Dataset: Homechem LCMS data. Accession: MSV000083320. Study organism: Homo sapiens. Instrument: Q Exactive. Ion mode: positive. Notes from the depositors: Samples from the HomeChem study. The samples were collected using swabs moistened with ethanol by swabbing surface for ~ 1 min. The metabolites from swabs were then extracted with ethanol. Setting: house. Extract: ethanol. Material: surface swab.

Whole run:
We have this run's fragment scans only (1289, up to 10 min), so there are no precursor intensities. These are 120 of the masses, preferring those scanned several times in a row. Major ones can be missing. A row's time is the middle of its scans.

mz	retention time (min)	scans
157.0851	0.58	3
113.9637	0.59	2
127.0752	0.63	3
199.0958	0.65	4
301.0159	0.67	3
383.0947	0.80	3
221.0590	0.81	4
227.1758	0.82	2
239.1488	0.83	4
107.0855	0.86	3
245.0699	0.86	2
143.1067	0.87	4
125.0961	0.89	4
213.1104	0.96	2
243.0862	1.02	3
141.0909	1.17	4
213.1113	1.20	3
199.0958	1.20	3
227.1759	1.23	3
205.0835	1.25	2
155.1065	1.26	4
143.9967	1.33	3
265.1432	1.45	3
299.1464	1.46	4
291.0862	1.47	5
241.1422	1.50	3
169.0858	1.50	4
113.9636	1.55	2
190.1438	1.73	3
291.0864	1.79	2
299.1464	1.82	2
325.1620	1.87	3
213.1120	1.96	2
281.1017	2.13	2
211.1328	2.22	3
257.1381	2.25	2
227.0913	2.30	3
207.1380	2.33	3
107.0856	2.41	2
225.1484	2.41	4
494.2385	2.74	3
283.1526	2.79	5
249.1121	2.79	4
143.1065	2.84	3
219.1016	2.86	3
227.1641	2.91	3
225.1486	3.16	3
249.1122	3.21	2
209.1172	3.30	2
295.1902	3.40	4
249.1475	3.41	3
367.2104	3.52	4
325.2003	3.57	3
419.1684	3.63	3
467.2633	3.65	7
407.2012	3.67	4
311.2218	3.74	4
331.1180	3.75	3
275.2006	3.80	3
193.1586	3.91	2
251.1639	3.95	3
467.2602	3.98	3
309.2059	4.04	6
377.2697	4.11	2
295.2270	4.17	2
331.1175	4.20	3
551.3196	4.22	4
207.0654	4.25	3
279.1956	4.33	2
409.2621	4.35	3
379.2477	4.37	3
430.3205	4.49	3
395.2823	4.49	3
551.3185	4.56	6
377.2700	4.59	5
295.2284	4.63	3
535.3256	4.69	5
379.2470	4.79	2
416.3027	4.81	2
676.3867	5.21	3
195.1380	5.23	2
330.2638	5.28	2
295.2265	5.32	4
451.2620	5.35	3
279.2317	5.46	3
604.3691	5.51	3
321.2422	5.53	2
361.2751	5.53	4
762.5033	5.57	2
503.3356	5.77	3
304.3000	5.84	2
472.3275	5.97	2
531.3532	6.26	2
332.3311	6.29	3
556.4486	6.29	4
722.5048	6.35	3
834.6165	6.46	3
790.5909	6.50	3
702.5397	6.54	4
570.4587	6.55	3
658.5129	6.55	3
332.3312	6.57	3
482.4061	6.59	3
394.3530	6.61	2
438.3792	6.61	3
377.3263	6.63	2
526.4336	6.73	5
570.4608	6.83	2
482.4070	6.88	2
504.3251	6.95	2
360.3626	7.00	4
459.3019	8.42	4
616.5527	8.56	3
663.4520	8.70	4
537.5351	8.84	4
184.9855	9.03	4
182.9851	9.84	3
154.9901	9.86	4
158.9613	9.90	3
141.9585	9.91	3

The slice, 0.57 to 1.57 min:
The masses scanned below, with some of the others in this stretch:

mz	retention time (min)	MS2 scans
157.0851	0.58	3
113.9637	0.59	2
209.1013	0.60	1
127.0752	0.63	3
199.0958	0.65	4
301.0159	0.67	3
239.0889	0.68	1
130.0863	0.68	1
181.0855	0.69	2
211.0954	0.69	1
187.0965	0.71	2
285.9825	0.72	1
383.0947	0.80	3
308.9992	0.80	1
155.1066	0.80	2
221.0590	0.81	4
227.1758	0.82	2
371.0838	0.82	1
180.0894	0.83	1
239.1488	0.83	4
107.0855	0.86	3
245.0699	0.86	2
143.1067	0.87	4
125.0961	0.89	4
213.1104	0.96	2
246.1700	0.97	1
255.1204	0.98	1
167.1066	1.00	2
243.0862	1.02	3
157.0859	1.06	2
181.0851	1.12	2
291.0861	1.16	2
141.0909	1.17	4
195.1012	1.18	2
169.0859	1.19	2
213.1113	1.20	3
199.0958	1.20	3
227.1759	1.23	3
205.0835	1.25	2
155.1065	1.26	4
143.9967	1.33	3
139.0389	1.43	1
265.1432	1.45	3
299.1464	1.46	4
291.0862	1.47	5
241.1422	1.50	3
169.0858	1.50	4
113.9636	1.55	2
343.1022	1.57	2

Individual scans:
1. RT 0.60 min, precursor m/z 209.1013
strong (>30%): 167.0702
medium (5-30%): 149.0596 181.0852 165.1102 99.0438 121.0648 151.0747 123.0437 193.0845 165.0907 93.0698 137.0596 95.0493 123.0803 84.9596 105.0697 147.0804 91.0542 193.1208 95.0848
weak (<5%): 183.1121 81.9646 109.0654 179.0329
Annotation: Ion formula probably C8H17O6+. A better scan would help confirm this. Some main peaks are unassigned, so the spectrum may be mixed.

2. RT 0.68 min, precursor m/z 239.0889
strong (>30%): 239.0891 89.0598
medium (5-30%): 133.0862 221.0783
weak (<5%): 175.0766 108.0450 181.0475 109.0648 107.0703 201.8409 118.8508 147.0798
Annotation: C10H16NaO5+; most likely C10H16O5 as [M+Na]+. No structure assigned. A better scan would help confirm this.
Fragment ions: 89.0598: C4H9O2+ | 107.0703: C4H11O3+ | 109.0648: C7H9O+ | 133.0862: C6H13O3+ | 181.0475: C7H10NaO4+ loss of C3H6O | 221.0783: C10H14NaO4+ loss of H2O | 239.0891: C10H16NaO5+ (precursor)

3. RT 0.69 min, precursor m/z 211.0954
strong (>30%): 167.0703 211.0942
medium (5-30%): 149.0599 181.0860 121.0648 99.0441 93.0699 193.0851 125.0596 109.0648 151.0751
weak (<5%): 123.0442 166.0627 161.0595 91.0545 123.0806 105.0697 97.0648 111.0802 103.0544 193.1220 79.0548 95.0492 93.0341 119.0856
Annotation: Ion formula probably C11H15O4+. A better scan would help confirm this.
Fragment ions: 93.0699: C7H9+ | 99.0441: C5H7O2+ | 109.0648: C7H9O+ | 121.0648: C8H9O+ loss of C3H6O3 | 123.0442: C7H7O2+ loss of C4H8O2 | 125.0596: C7H9O2+ loss of C4H6O2 | 149.0599: C9H9O2+ loss of C2H6O2 | 151.0751: C9H11O2+ loss of C2H4O2 | 161.0595: C10H9O2+ | 167.0703: C9H11O3+ loss of C2H4O | 181.0860: C10H13O3+ loss of CH2O | 193.0851: C11H13O3+ loss of H2O | 211.0942: C11H15O4+ (precursor)

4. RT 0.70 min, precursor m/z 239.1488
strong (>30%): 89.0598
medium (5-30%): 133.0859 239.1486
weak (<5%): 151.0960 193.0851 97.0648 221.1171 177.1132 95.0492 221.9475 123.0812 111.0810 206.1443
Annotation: [M+H]+ of C10H22O6, probably pentaethylene glycol, OCCOCCOCCOCCOCCO.
Chance of each structure for C10H22O6 [M+H]+: pentaethylene glycol, OCCOCCOCCOCCOCCO, p=0.88 | something else, p=0.12
Fragment ions: 89.0598: C4H9O2+ | 133.0859: C6H13O3+ | 239.1486: C10H23O6+ (precursor)

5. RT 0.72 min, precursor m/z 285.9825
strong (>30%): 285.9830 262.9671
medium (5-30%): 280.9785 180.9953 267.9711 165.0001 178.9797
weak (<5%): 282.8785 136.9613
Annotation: Likely inorganic or metal-containing ion.

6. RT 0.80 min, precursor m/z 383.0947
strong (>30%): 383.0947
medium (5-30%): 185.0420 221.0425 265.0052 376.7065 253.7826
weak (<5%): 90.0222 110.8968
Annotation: [M+Na]+ of C15H20O10; probably COc1cc(C(=O)OC2OC(CO)C(O)C(O)C2O)cc(O)c1OC or a near isomer.
Fragment ions: 185.0420: C6H10NaO5+ | 221.0425: C9H10NaO5+ | 383.0947: C15H20NaO10+ (precursor)

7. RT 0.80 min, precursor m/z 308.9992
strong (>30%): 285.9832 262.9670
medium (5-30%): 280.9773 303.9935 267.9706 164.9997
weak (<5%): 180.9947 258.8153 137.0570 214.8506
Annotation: Likely inorganic or metal-containing ion.

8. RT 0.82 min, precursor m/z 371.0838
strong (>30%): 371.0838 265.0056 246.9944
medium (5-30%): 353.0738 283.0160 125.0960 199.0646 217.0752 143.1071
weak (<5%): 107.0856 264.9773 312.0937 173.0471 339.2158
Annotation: Mass differences fit H2O to 353.0738. Low-mass fragments fit 143.1071 C8H15O2+, 125.0960 C8H13O+, 107.0856 C8H11+.

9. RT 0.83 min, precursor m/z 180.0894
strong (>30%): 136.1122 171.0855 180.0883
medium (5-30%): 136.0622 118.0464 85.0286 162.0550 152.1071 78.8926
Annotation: No confident match or formula.

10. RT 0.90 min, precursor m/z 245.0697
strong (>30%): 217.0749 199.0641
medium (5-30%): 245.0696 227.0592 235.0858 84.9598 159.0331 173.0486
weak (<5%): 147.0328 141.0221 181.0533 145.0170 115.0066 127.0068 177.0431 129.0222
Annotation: Likely metal adduct ion.

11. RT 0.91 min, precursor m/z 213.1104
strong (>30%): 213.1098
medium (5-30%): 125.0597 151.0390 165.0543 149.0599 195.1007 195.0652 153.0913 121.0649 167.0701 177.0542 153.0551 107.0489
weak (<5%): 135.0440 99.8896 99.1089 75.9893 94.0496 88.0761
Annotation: Ion formula probably C9H18NaO4+. A better scan would help confirm this.

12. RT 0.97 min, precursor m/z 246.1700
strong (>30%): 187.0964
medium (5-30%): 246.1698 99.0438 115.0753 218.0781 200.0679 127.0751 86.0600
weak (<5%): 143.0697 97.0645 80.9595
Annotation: C12H24NO4+; most likely C12H24NO4 as [M]+. No structure assigned. Likely class: Organonitrogen compounds.
Fragment ions: 86.0600: C4H8NO+ | 99.0438: C5H7O2+ | 115.0753: C6H11O2+ | 127.0751: C7H11O2+ | 187.0964: C9H15O4+ loss of C3H9N | 246.1698: C12H24NO4+ (precursor)

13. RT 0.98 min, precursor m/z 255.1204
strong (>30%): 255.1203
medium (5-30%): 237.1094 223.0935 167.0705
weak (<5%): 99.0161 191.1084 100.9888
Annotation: Ion formula probably C11H20NaO5+.
Fragment ions: 167.0705: C9H11O3+ | 223.0935: C10H16NaO4+ loss of CH4O | 237.1094: C11H18NaO4+ loss of H2O | 255.1203: C11H20NaO5+ (precursor)

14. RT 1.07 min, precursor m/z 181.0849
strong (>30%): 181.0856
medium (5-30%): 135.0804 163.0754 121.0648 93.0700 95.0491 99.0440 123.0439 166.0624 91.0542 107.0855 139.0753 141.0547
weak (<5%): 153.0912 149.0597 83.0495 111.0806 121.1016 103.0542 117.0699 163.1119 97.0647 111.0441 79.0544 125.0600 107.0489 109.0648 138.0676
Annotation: Mass differences fit H2O to 163.0754, CH2O2 to 135.0804, C2H4O2 to 121.0648, C2H2O3 to 107.0855. Low-mass fragments fit 153.0912 C9H13O2+, 141.0547 C7H9O3+, 135.0804 C9H11O+, 125.0600 C7H9O2+, 123.0439 C7H7O2+, 121.1016 C9H13+, 121.0648 C8H9O+, 117.0699 C9H9+, 111.0806 C7H11O+, 111.0441 C6H7O2+, 109.0648 C7H9O+, 107.0855 C8H11+, 107.0489 C7H7O+, 103.0542 C8H7+, 99.0440 C5H7O2+, 97.0647 C6H9O+, 95.0491 C6H7O+, 93.0700 C7H9+, 91.0542 C7H7+, 83.0495 C5H7O+, 79.0544 C6H7+. Commonly read as 91.0542 (benzyl or tropylium), though other structures fit.

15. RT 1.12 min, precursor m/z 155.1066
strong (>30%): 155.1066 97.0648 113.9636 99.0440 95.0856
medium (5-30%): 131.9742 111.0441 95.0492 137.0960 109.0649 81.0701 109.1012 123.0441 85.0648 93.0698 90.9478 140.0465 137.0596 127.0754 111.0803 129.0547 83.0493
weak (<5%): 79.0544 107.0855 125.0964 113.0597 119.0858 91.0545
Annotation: C9H15O2+; most likely C9H14O2 as [M+H]+. No structure assigned.
Fragment ions: 79.0544: C6H7+ loss of C3H8O2 | 81.0701: C6H9+ loss of C3H6O2 | 83.0493: C5H7O+ loss of C4H8O | 85.0648: C5H9O+ loss of C4H6O | 93.0698: C7H9+ loss of C2H6O2 | 95.0492: C6H7O+ loss of C3H8O | 95.0856: C7H11+ loss of C2H4O2 | 97.0648: C6H9O+ loss of C3H6O | 99.0440: C5H7O2+ loss of C4H8 | 107.0855: C8H11+ loss of CH4O2 | 109.0649: C7H9O+ loss of C2H6O | 109.1012: C8H13+ loss of CH2O2 | 111.0441: C6H7O2+ loss of C3H8 | 111.0803: C7H11O+ loss of C2H4O | 113.0597: C6H9O2+ loss of C3H6 | 119.0858: C9H11+ loss of 2 H2O | 125.0964: C8H13O+ loss of CH2O | 127.0754: C7H11O2+ loss of C2H4 | 137.0960: C9H13O+ loss of H2O | 155.1066: C9H15O2+ (precursor)

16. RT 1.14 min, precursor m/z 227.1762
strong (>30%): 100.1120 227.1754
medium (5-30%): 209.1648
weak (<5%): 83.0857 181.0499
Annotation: Tentatively 1,8-diazacyclotetradecane-2,7-dione, O=C1CCCCC(=O)NCCCCCCN1 (C12H22N2O2, [M+H]+).
Chance of each structure for C12H22N2O2 [M+H]+: 1,8-diazacyclotetradecane-2,7-dione, O=C1CCCCC(=O)NCCCCCCN1, p=0.64 | something else, p=0.36
Fragment ions: 83.0857: C6H11+ | 100.1120: C6H14N+ | 209.1648: C12H21N2O+ loss of H2O | 227.1754: C12H23N2O2+ (precursor)

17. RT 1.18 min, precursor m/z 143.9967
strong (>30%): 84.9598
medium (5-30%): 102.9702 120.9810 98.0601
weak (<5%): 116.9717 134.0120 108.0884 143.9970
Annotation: Reads as calcium adduct ion (CaC4H5N2Na+).

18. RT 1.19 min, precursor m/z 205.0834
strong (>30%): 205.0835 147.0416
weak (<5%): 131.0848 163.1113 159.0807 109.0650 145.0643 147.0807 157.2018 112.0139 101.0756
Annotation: Ion formula probably C10H14NaO3+.
Chance of each structure for C10H14O3 [M+Na]+: 2,2,6-trimethyl-7,7a-dihydro-3aH-1,3-benzodioxol-4-one, CC1=CC(=O)C2OC(C)(C)OC2C1, p=0.09 | 2,2-dimethyl-4,4a,8,8a-tetrahydro-1,3-benzodioxin-5-one, CC1(C)OCC2C(=O)C=CCC2O1, p=0.07 | 5-[(4S)-2,2-dimethyl-1,3-dioxolan-4-yl]penta-2,4-dienal, CC1(C)OCC(C=CC=CC=O)O1, p=0.06 | 2,2,3a-trimethyl-4,7a-dihydro-1,3-benzodioxol-5-one, CC1(C)OC2C=CC(=O)CC2(C)O1, p=0.04 | 2,2,7a-trimethyl-3a,4-dihydro-1,3-benzodioxol-5-one, CC1(C)OC2CC(=O)C=CC2(C)O1, p=0.03 | something else, p=0.71
Fragment ions: 131.0848: C10H11+ | 147.0416: C7H8NaO2+ loss of C3H6O | 205.0835: C10H14NaO3+ (precursor)

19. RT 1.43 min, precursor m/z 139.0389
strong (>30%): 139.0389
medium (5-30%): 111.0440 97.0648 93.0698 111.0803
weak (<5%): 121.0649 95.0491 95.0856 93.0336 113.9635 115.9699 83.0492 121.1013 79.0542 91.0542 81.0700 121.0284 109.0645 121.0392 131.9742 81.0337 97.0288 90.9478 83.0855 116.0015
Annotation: Ion formula C7H7O3+; adduct and structure open.

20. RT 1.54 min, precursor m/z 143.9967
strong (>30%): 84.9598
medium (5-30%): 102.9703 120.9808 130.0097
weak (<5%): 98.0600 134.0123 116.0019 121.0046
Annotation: Reads as calcium adduct ion (CaC4H5N2Na+).

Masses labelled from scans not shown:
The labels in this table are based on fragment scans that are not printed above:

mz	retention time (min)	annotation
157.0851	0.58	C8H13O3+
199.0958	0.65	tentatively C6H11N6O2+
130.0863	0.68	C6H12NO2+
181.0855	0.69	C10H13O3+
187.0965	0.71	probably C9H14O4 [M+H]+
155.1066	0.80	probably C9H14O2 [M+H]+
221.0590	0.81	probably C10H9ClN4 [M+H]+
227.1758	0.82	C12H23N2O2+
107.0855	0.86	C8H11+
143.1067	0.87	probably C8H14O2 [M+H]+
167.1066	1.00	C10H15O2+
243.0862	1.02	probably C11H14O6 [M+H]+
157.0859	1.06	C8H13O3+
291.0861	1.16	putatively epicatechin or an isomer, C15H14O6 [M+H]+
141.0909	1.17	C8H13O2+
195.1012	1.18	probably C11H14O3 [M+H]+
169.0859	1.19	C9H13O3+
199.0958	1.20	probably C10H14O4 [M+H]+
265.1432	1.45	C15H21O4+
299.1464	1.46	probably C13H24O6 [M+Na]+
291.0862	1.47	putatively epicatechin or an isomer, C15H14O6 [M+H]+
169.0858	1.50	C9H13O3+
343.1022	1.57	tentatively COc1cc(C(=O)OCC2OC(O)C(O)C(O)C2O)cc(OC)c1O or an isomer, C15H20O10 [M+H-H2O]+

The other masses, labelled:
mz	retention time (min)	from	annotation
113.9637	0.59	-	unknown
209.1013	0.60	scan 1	tentatively C8H17O6+ (the spectrum may be mixed)
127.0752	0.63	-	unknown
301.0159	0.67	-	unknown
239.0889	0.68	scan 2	probably C10H16O5 [M+Na]+
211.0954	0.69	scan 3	tentatively C11H15O4+
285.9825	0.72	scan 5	probably an inorganic or metal-containing ion
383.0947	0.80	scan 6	likely COc1cc(C(=O)OC2OC(CO)C(O)C(O)C2O)cc(O)c1OC or an isomer, C15H20O10 [M+Na]+
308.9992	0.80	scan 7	probably an inorganic or metal-containing ion
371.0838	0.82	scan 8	unknown
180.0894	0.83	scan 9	unknown
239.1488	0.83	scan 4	likely pentaethylene glycol, C10H22O6 [M+H]+, usually a lab contaminant
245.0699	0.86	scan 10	probably a metal adduct ion
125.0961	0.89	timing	probably [M+H-H2O]+ of the molecule that gives 143.1067 (C8H14O2)
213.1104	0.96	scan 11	tentatively C9H18NaO4+
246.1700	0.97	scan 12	probably C12H24NO4 [M]+
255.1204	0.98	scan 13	tentatively C11H20NaO5+
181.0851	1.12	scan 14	unknown
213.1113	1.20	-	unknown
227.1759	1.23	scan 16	tentatively 1,8-diazacyclotetradecane-2,7-dione, C12H22N2O2 [M+H]+, usually a lab contaminant
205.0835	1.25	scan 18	tentatively C10H14NaO3+
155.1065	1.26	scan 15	probably C9H14O2 [M+H]+
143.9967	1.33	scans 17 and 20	probably a calcium adduct ion
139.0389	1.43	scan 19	probably C7H7O3+
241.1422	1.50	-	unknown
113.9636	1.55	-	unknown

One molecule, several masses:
- At 0.87 min, 2 masses probably come from one molecule, C8H14O2: 143.1067 [M+H]+ and 125.0961 [M+H-H2O]+.